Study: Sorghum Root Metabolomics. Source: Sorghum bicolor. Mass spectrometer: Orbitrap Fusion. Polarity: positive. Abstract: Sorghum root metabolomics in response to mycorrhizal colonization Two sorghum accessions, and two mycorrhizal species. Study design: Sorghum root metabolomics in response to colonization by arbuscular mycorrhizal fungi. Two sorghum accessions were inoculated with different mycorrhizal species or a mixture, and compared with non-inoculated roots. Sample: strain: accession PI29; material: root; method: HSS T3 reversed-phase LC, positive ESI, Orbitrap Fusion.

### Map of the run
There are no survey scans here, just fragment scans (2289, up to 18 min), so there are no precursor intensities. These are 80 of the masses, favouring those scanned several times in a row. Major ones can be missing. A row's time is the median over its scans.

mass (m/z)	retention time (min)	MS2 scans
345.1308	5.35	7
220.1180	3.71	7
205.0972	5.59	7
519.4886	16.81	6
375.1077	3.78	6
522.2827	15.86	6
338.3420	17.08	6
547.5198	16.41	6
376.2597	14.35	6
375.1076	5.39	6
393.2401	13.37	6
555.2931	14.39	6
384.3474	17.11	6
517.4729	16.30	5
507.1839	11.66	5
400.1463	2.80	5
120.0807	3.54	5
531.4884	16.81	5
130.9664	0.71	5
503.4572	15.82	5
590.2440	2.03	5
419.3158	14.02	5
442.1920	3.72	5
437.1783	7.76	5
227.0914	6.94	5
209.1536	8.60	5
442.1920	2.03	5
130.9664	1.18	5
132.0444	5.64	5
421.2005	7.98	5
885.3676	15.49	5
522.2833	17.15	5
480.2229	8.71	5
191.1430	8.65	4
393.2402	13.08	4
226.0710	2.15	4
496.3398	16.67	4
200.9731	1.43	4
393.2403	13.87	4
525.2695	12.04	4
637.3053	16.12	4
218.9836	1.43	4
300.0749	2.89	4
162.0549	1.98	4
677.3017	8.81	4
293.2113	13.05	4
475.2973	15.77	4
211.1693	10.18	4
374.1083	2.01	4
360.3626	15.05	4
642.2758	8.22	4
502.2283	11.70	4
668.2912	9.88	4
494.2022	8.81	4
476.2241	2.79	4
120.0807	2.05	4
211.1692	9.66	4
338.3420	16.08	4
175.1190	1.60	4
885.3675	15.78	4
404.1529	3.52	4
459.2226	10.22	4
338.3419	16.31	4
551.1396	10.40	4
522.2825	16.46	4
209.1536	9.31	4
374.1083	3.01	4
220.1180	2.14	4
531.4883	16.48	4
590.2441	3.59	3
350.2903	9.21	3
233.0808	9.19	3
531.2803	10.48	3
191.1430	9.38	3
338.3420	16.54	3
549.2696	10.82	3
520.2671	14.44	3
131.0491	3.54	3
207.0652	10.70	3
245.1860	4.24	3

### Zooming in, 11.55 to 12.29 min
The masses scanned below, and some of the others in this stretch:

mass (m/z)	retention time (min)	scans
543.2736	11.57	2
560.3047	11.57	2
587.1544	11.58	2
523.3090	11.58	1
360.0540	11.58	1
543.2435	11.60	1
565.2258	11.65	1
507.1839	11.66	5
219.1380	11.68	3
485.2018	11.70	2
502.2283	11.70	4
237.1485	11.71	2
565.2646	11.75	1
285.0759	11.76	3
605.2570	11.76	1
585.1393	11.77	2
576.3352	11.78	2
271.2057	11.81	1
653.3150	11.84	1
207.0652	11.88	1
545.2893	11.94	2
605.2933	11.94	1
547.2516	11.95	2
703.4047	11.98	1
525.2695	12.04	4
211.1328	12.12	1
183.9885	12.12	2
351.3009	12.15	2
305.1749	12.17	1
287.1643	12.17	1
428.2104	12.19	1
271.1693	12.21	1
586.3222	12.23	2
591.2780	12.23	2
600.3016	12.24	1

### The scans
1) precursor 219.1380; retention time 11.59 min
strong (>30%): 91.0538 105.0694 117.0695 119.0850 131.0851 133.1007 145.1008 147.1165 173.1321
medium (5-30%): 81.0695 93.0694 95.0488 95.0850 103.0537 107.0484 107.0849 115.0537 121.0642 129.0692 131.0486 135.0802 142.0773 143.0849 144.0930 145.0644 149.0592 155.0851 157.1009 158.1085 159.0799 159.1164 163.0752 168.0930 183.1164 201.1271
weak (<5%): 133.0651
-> The ion is C14H19O2+.
Peak formulas, by exact mass:
  201.1271 = C14H17O+ loss of H2O
  183.1164 = C14H15+ loss of 2 H2O
  173.1321 = C13H17+ loss of CH2O2
  168.0930 = C13H12+•
  163.0752 = C10H11O2+ loss of C4H8
  159.1164 = C12H15+ loss of C2H4O2
  159.0799 = C11H11O+ loss of C3H8O
  158.1085 = C12H14+•
  157.1009 = C12H13+ loss of C2H6O2
  155.0851 = C12H11+
  149.0592 = C9H9O2+ loss of C5H10
  147.1165 = C11H15+ loss of C3H4O2
  145.1008 = C11H13+ loss of C3H6O2
  145.0644 = C10H9O+ loss of C4H10O
  143.0849 = C11H11+ loss of C3H8O2
  135.0802 = C9H11O+ loss of C5H8O
  133.1007 = C10H13+ loss of C4H6O2
  133.0651 = C9H9O+ loss of C5H10O
  131.0851 = C10H11+ loss of C4H8O2
  131.0486 = C9H7O+ loss of C5H12O
  129.0692 = C10H9+ loss of C4H10O2
  121.0642 = C8H9O+ loss of C6H10O
  119.0850 = C9H11+ loss of C5H8O2
  117.0695 = C9H9+ loss of C5H10O2
  115.0537 = C9H7+ loss of C5H12O2
  107.0849 = C8H11+ loss of C6H8O2
  107.0484 = C7H7O+ loss of C7H12O
  105.0694 = C8H9+ loss of C6H10O2
  103.0537 = C8H7+ loss of C6H12O2
  95.0850 = C7H11+ loss of C7H8O2
  95.0488 = C6H7O+ loss of C8H12O
  93.0694 = C7H9+ loss of C7H10O2
  91.0538 = C7H7+ loss of C7H12O2
  81.0695 = C6H9+ loss of C8H10O2

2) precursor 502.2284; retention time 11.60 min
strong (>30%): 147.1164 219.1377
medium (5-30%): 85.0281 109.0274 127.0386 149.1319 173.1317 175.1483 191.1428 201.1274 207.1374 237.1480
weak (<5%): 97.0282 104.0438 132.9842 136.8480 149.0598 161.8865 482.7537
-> Likely formula C23H32O11 ([M+NH4]+, ion C23H36NO11+).
Peak formulas, by exact mass:
  237.1480 = C14H21O3+
  219.1377 = C14H19O2+
  207.1374 = C13H19O2+
  201.1274 = C14H17O+
  191.1428 = C13H19O+
  175.1483 = C13H19+
  173.1317 = C13H17+
  149.1319 = C11H17+
  149.0598 = C9H9O2+
  147.1164 = C11H15+
  127.0386 = C6H7O3+
  109.0274 = C6H5O2+
  85.0281 = C4H5O2+

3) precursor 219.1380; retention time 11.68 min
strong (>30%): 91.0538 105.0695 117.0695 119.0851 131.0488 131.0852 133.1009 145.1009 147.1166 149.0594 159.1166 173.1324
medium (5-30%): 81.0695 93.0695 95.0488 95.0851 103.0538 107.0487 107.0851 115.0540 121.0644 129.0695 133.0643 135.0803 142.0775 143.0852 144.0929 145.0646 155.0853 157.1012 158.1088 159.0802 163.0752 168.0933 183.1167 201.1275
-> The ion is C14H19O2+.
Peak formulas, by exact mass:
  201.1275 = C14H17O+ loss of H2O
  183.1167 = C14H15+ loss of 2 H2O
  173.1324 = C13H17+ loss of CH2O2
  168.0933 = C13H12+•
  163.0752 = C10H11O2+ loss of C4H8
  159.1166 = C12H15+ loss of C2H4O2
  159.0802 = C11H11O+ loss of C3H8O
  158.1088 = C12H14+•
  157.1012 = C12H13+ loss of C2H6O2
  155.0853 = C12H11+
  149.0594 = C9H9O2+ loss of C5H10
  147.1166 = C11H15+ loss of C3H4O2
  145.1009 = C11H13+ loss of C3H6O2
  145.0646 = C10H9O+ loss of C4H10O
  144.0929 = C11H12+•
  143.0852 = C11H11+ loss of C3H8O2
  135.0803 = C9H11O+ loss of C5H8O
  133.1009 = C10H13+ loss of C4H6O2
  133.0643 = C9H9O+ loss of C5H10O
  131.0852 = C10H11+ loss of C4H8O2
  131.0488 = C9H7O+ loss of C5H12O
  129.0695 = C10H9+ loss of C4H10O2
  121.0644 = C8H9O+ loss of C6H10O
  119.0851 = C9H11+ loss of C5H8O2
  117.0695 = C9H9+ loss of C5H10O2
  115.0540 = C9H7+ loss of C5H12O2
  107.0851 = C8H11+ loss of C6H8O2
  107.0487 = C7H7O+ loss of C7H12O
  105.0695 = C8H9+ loss of C6H10O2
  103.0538 = C8H7+ loss of C6H12O2
  95.0851 = C7H11+ loss of C7H8O2
  95.0488 = C6H7O+ loss of C8H12O
  93.0695 = C7H9+ loss of C7H10O2
  91.0538 = C7H7+ loss of C7H12O2
  81.0695 = C6H9+ loss of C8H10O2

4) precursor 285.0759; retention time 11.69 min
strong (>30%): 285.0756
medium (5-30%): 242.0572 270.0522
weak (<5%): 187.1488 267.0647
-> The ion is C16H13O5+. Possibly formed in the source.
Peak formulas, by exact mass:
  285.0756 = C16H13O5+ (precursor)
  270.0522 = C15H10O5+•
  267.0647 = C16H11O4+ loss of H2O
  242.0572 = C14H10O4+•

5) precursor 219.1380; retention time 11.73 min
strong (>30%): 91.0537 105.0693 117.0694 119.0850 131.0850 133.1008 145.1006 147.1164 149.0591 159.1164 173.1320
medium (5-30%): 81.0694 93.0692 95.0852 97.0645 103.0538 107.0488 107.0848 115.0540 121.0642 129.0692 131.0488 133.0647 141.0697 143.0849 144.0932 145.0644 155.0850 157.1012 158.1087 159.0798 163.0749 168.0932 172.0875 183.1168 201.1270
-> The ion is C14H19O2+.
Peak formulas, by exact mass:
  201.1270 = C14H17O+ loss of H2O
  183.1168 = C14H15+ loss of 2 H2O
  173.1320 = C13H17+ loss of CH2O2
  168.0932 = C13H12+•
  163.0749 = C10H11O2+ loss of C4H8
  159.1164 = C12H15+ loss of C2H4O2
  159.0798 = C11H11O+ loss of C3H8O
  158.1087 = C12H14+•
  157.1012 = C12H13+ loss of C2H6O2
  155.0850 = C12H11+
  149.0591 = C9H9O2+ loss of C5H10
  147.1164 = C11H15+ loss of C3H4O2
  145.1006 = C11H13+ loss of C3H6O2
  145.0644 = C10H9O+ loss of C4H10O
  143.0849 = C11H11+ loss of C3H8O2
  141.0697 = C11H9+
  133.1008 = C10H13+ loss of C4H6O2
  133.0647 = C9H9O+ loss of C5H10O
  131.0850 = C10H11+ loss of C4H8O2
  131.0488 = C9H7O+ loss of C5H12O
  129.0692 = C10H9+ loss of C4H10O2
  121.0642 = C8H9O+ loss of C6H10O
  119.0850 = C9H11+ loss of C5H8O2
  117.0694 = C9H9+ loss of C5H10O2
  115.0540 = C9H7+ loss of C5H12O2
  107.0848 = C8H11+ loss of C6H8O2
  107.0488 = C7H7O+ loss of C7H12O
  105.0693 = C8H9+ loss of C6H10O2
  103.0538 = C8H7+ loss of C6H12O2
  97.0645 = C6H9O+ loss of C8H10O
  95.0852 = C7H11+ loss of C7H8O2
  93.0692 = C7H9+ loss of C7H10O2
  91.0537 = C7H7+ loss of C7H12O2
  81.0694 = C6H9+ loss of C8H10O2

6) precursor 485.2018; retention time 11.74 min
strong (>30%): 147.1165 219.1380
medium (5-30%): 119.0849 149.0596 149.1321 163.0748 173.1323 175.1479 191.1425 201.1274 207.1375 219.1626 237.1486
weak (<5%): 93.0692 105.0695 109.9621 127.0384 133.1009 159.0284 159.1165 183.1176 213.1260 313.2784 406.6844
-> Elutes with scan 2, and together they fit one molecule, C23H32O11, as [M+NH4]+ there and [M+H]+ here. That would make the ion C23H33O11+.
Peak formulas, by exact mass:
  237.1486 = C14H21O3+
  219.1380 = C14H19O2+
  207.1375 = C13H19O2+
  201.1274 = C14H17O+
  191.1425 = C13H19O+
  175.1479 = C13H19+
  173.1323 = C13H17+
  163.0748 = C10H11O2+
  159.0284 = C6H7O5+
  149.1321 = C11H17+
  149.0596 = C9H9O2+
  147.1165 = C11H15+
  127.0384 = C6H7O3+
  119.0849 = C9H11+
  105.0695 = C8H9+

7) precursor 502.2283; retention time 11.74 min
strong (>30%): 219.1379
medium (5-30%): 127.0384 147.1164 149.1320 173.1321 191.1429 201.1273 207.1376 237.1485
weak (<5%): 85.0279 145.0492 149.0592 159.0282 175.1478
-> Likely formula C23H32O11 ([M+NH4]+, ion C23H36NO11+).
Peak formulas, by exact mass:
  237.1485 = C14H21O3+
  219.1379 = C14H19O2+
  207.1376 = C13H19O2+
  201.1273 = C14H17O+
  191.1429 = C13H19O+
  175.1478 = C13H19+
  173.1321 = C13H17+
  149.1320 = C11H17+
  149.0592 = C9H9O2+
  147.1164 = C11H15+
  127.0384 = C6H7O3+
  85.0279 = C4H5O2+

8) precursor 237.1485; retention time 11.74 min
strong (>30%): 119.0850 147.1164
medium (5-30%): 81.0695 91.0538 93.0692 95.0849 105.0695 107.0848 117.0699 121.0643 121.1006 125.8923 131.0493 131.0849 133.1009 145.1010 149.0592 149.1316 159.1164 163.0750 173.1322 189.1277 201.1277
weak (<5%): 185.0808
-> Likely formula C14H20O3 ([M+H]+, ion C14H21O3+).
Peak formulas, by exact mass:
  201.1277 = C14H17O+ loss of 2 H2O
  189.1277 = C13H17O+ loss of CH4O2
  173.1322 = C13H17+ loss of CH2O2 + H2O
  163.0750 = C10H11O2+ loss of C4H10O
  159.1164 = C12H15+ loss of C2H6O3
  149.1316 = C11H17+ loss of C3H4O3
  149.0592 = C9H9O2+ loss of C5H12O
  147.1164 = C11H15+ loss of C3H6O3
  145.1010 = C11H13+ loss of C3H8O3
  133.1009 = C10H13+ loss of C4H8O3
  131.0849 = C10H11+ loss of C4H10O3
  121.1006 = C9H13+ loss of C5H8O3
  121.0643 = C8H9O+ loss of C6H12O2
  119.0850 = C9H11+ loss of C5H10O3
  117.0699 = C9H9+ loss of C5H12O3
  107.0848 = C8H11+ loss of C6H10O3
  105.0695 = C8H9+ loss of C6H12O3
  95.0849 = C7H11+ loss of C7H10O3
  93.0692 = C7H9+ loss of C7H12O3
  91.0538 = C7H7+ loss of C7H14O3
  81.0695 = C6H9+ loss of C8H12O3

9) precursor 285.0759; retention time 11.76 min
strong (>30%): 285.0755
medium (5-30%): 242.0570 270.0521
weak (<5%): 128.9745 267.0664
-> The ion is C16H13O5+. Possibly formed in the source.
Peak formulas, by exact mass:
  285.0755 = C16H13O5+ (precursor)
  270.0521 = C15H10O5+•
  242.0570 = C14H10O4+•

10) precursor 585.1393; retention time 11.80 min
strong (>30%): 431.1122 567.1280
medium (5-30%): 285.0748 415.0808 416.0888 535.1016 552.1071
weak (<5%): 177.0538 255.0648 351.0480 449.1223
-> Likely formula C32H24O11 ([M+H]+, ion C32H25O11+).
Peak formulas, by exact mass:
  567.1280 = C32H23O10+ loss of H2O
  535.1016 = C31H19O9+
  431.1122 = C25H19O7+ loss of C7H6O4
  416.0888 = C24H16O7+•
  415.0808 = C24H15O7+ loss of C8H10O4
  285.0748 = C16H13O5+
  177.0538 = C10H9O3+

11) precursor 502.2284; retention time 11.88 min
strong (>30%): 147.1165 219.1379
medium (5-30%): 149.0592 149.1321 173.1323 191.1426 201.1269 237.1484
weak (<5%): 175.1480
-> Likely formula C23H32O11 ([M+NH4]+, ion C23H36NO11+).
Peak formulas, by exact mass:
  237.1484 = C14H21O3+
  219.1379 = C14H19O2+
  201.1269 = C14H17O+
  191.1426 = C13H19O+
  173.1323 = C13H17+
  149.1321 = C11H17+
  149.0592 = C9H9O2+
  147.1165 = C11H15+

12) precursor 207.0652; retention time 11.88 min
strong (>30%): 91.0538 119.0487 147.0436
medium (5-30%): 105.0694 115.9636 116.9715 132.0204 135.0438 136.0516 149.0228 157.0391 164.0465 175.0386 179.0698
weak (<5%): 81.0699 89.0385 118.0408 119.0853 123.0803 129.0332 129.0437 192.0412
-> The ion is C11H11O4+.
Peak formulas, by exact mass:
  179.0698 = C10H11O3+ loss of CO
  175.0386 = C10H7O3+ loss of CH4O
  149.0228 = C8H5O3+ loss of C3H6O
  147.0436 = C9H7O2+ loss of C2H4O2
  135.0438 = C8H7O2+ loss of C3H4O2
  129.0332 = C9H5O+ loss of C2H6O3
  119.0853 = C9H11+ loss of C2O4
  119.0487 = C8H7O+ loss of C3H4O3
  105.0694 = C8H9+ loss of C3H2O4
  91.0538 = C7H7+ loss of C4H4O4
  89.0385 = C7H5+ loss of C4H6O4

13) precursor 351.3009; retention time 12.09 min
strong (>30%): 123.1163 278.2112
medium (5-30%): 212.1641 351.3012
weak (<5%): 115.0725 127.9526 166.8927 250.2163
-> Likely formula C21H38N2O2 ([M+H]+, ion C21H39N2O2+).
Candidates for C21H38N2O2 [M+H]+, with the chance of each:
  CCCCCCCCC1CC(=O)N(C2CC(C)(C)NC(C)(C)C2)C1=O (0.23)
  CCC1C(=O)N(C2CC(C)(C)NC(C)(C)C2)C(=O)C1C(C)(CC)CC (0.05)
  CCC(C)(C)CC1C(=O)N(C2CC(C)(C)NC(C)(C)C2)C(=O)C1(C)C (0.04)
  none of these (0.68)
Peak formulas, by exact mass:
  351.3012 = C21H39N2O2+ (precursor)
  278.2112 = C17H28NO2+ loss of C4H11N
  250.2163 = C16H28NO+ loss of C5H11NO
  212.1641 = C12H22NO2+ loss of C9H17N
  123.1163 = C9H15+

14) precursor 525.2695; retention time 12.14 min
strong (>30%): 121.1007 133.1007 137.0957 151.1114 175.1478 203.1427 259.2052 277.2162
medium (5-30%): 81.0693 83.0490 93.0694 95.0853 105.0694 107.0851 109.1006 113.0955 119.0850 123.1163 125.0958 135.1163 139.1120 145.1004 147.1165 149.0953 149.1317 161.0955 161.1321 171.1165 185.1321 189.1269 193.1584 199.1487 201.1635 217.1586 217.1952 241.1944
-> The ion is C27H41O10+.
Peak formulas, by exact mass:
  277.2162 = C18H29O2+
  259.2052 = C18H27O+
  241.1944 = C18H25+
  217.1952 = C16H25+
  217.1586 = C15H21O+
  203.1427 = C14H19O+
  201.1635 = C15H21+
  193.1584 = C13H21O+
  189.1269 = C13H17O+
  185.1321 = C14H17+
  175.1478 = C13H19+
  171.1165 = C13H15+
  161.1321 = C12H17+
  161.0955 = C11H13O+
  151.1114 = C10H15O+
  149.1317 = C11H17+
  149.0953 = C10H13O+
  147.1165 = C11H15+
  145.1004 = C11H13+
  139.1120 = C9H15O+
  137.0957 = C9H13O+
  135.1163 = C10H15+
  133.1007 = C10H13+
  125.0958 = C8H13O+
  123.1163 = C9H15+
  121.1007 = C9H13+
  119.0850 = C9H11+
  113.0955 = C7H13O+
  109.1006 = C8H13+
  107.0851 = C8H11+
  105.0694 = C8H9+
  95.0853 = C7H11+
  93.0694 = C7H9+
  83.0490 = C5H7O+
  81.0693 = C6H9+

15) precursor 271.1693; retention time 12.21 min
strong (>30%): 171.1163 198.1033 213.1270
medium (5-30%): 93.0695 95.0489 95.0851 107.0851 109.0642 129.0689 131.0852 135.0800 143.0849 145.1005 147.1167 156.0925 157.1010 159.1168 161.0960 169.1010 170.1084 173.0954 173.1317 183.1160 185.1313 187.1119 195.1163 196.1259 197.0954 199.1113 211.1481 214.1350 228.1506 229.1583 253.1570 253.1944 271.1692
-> The ion is C18H23O2+.
Peak formulas, by exact mass:
  271.1692 = C18H23O2+ (precursor)
  253.1570 = C18H21O+ loss of H2O
  229.1583 = C16H21O+ loss of C2H2O
  228.1506 = C16H20O+•
  214.1350 = C15H18O+•
  213.1270 = C15H17O+ loss of C3H6O
  211.1481 = C16H19+ loss of C2H4O2
  199.1113 = C14H15O+ loss of C4H8O
  198.1033 = C14H14O+•
  197.0954 = C14H13O+ loss of C4H10O
  195.1163 = C15H15+ loss of C3H8O2
  187.1119 = C13H15O+ loss of C5H8O
  185.1313 = C14H17+ loss of C4H6O2
  183.1160 = C14H15+ loss of C4H8O2
  173.1317 = C13H17+ loss of C5H6O2
  173.0954 = C12H13O+ loss of C6H10O
  171.1163 = C13H15+ loss of C5H8O2
  170.1084 = C13H14+•
  169.1010 = C13H13+ loss of C5H10O2
  161.0960 = C11H13O+ loss of C7H10O
  159.1168 = C12H15+ loss of C6H8O2
  157.1010 = C12H13+ loss of C6H10O2
  147.1167 = C11H15+ loss of C7H8O2
  145.1005 = C11H13+ loss of C7H10O2
  143.0849 = C11H11+ loss of C7H12O2
  135.0800 = C9H11O+ loss of C9H12O
  131.0852 = C10H11+ loss of C8H12O2
  129.0689 = C10H9+ loss of C8H14O2
  109.0642 = C7H9O+ loss of C11H14O
  107.0851 = C8H11+ loss of C10H12O2
  95.0851 = C7H11+ loss of C11H12O2
  95.0489 = C6H7O+ loss of C12H16O
  93.0695 = C7H9+ loss of C11H14O2

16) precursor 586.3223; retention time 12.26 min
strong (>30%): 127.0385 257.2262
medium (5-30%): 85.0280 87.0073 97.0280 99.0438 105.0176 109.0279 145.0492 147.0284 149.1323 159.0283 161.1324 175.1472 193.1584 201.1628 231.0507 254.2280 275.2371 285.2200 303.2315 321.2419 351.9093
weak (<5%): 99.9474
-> Likely formula C29H44O11 ([M+NH4]+, ion C29H48NO11+).
Peak formulas, by exact mass:
  321.2419 = C20H33O3+
  303.2315 = C20H31O2+
  285.2200 = C20H29O+
  257.2262 = C19H29+
  201.1628 = C15H21+
  193.1584 = C13H21O+
  175.1472 = C13H19+
  161.1324 = C12H17+
  159.0283 = C6H7O5+
  149.1323 = C11H17+
  147.0284 = C5H7O5+
  145.0492 = C6H9O4+
  127.0385 = C6H7O3+
  109.0279 = C6H5O2+
  105.0176 = C3H5O4+
  99.0438 = C5H7O2+
  97.0280 = C5H5O2+
  87.0073 = C3H3O3+
  85.0280 = C4H5O2+

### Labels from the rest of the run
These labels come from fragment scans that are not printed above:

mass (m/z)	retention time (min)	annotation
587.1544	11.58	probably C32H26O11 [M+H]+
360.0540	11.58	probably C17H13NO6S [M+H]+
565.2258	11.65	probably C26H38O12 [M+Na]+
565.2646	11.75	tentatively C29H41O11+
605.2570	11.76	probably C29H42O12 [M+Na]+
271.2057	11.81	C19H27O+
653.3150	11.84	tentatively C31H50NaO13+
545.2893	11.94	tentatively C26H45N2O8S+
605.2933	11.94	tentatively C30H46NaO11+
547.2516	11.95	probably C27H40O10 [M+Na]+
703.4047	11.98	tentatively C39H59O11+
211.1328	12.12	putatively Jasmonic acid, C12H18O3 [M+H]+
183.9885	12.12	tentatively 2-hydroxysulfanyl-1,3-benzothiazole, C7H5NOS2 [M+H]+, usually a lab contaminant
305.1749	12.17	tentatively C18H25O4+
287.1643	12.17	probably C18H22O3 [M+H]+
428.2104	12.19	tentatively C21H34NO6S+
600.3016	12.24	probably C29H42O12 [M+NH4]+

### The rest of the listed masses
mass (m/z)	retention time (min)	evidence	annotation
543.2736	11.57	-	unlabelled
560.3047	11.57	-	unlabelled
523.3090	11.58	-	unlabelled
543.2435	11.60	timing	probably [M+H]+ of the molecule that gives 565.2258 (C26H38O12)
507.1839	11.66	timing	probably [M+Na]+ of the molecule that gives 502.2283 (C23H32O11)
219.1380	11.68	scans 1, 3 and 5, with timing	probably [M+H-H2O]+ of the molecule that gives 237.1485 (C14H20O3)
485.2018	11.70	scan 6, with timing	probably [M+H]+ of the molecule that gives 502.2283 (C23H32O11)
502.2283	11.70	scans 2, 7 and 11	probably C23H32O11 [M+NH4]+
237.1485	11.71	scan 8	probably C14H20O3 [M+H]+
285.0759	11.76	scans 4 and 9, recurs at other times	C16H13O5+ (perhaps background, or a peak's tail)
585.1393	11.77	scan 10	probably C32H24O11 [M+H]+
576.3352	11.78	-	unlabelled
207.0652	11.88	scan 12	C11H11O4+
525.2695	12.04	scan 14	C27H41O10+
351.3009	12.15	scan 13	probably C21H38N2O2 [M+H]+
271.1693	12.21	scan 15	C18H23O2+
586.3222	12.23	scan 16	probably C29H44O11 [M+NH4]+
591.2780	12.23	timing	probably [M+Na]+ of the molecule that gives 586.3222 (C29H44O11)

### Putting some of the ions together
- At 11.65 min, 2 masses probably come from one molecule, C26H38O12: 565.2258 [M+Na]+ and 543.2435 [M+H]+.
- At 11.70 min, 3 masses probably come from one molecule, C23H32O11: 502.2283 [M+NH4]+, 485.2018 [M+H]+ and 507.1839 [M+Na]+.
- At 11.71 min, 2 masses probably come from one molecule, C14H20O3: 237.1485 [M+H]+ and 219.1380 [M+H-H2O]+.
- At 12.23 min, 2 masses probably come from one molecule, C29H44O11: 586.3222 [M+NH4]+ and 591.2780 [M+Na]+.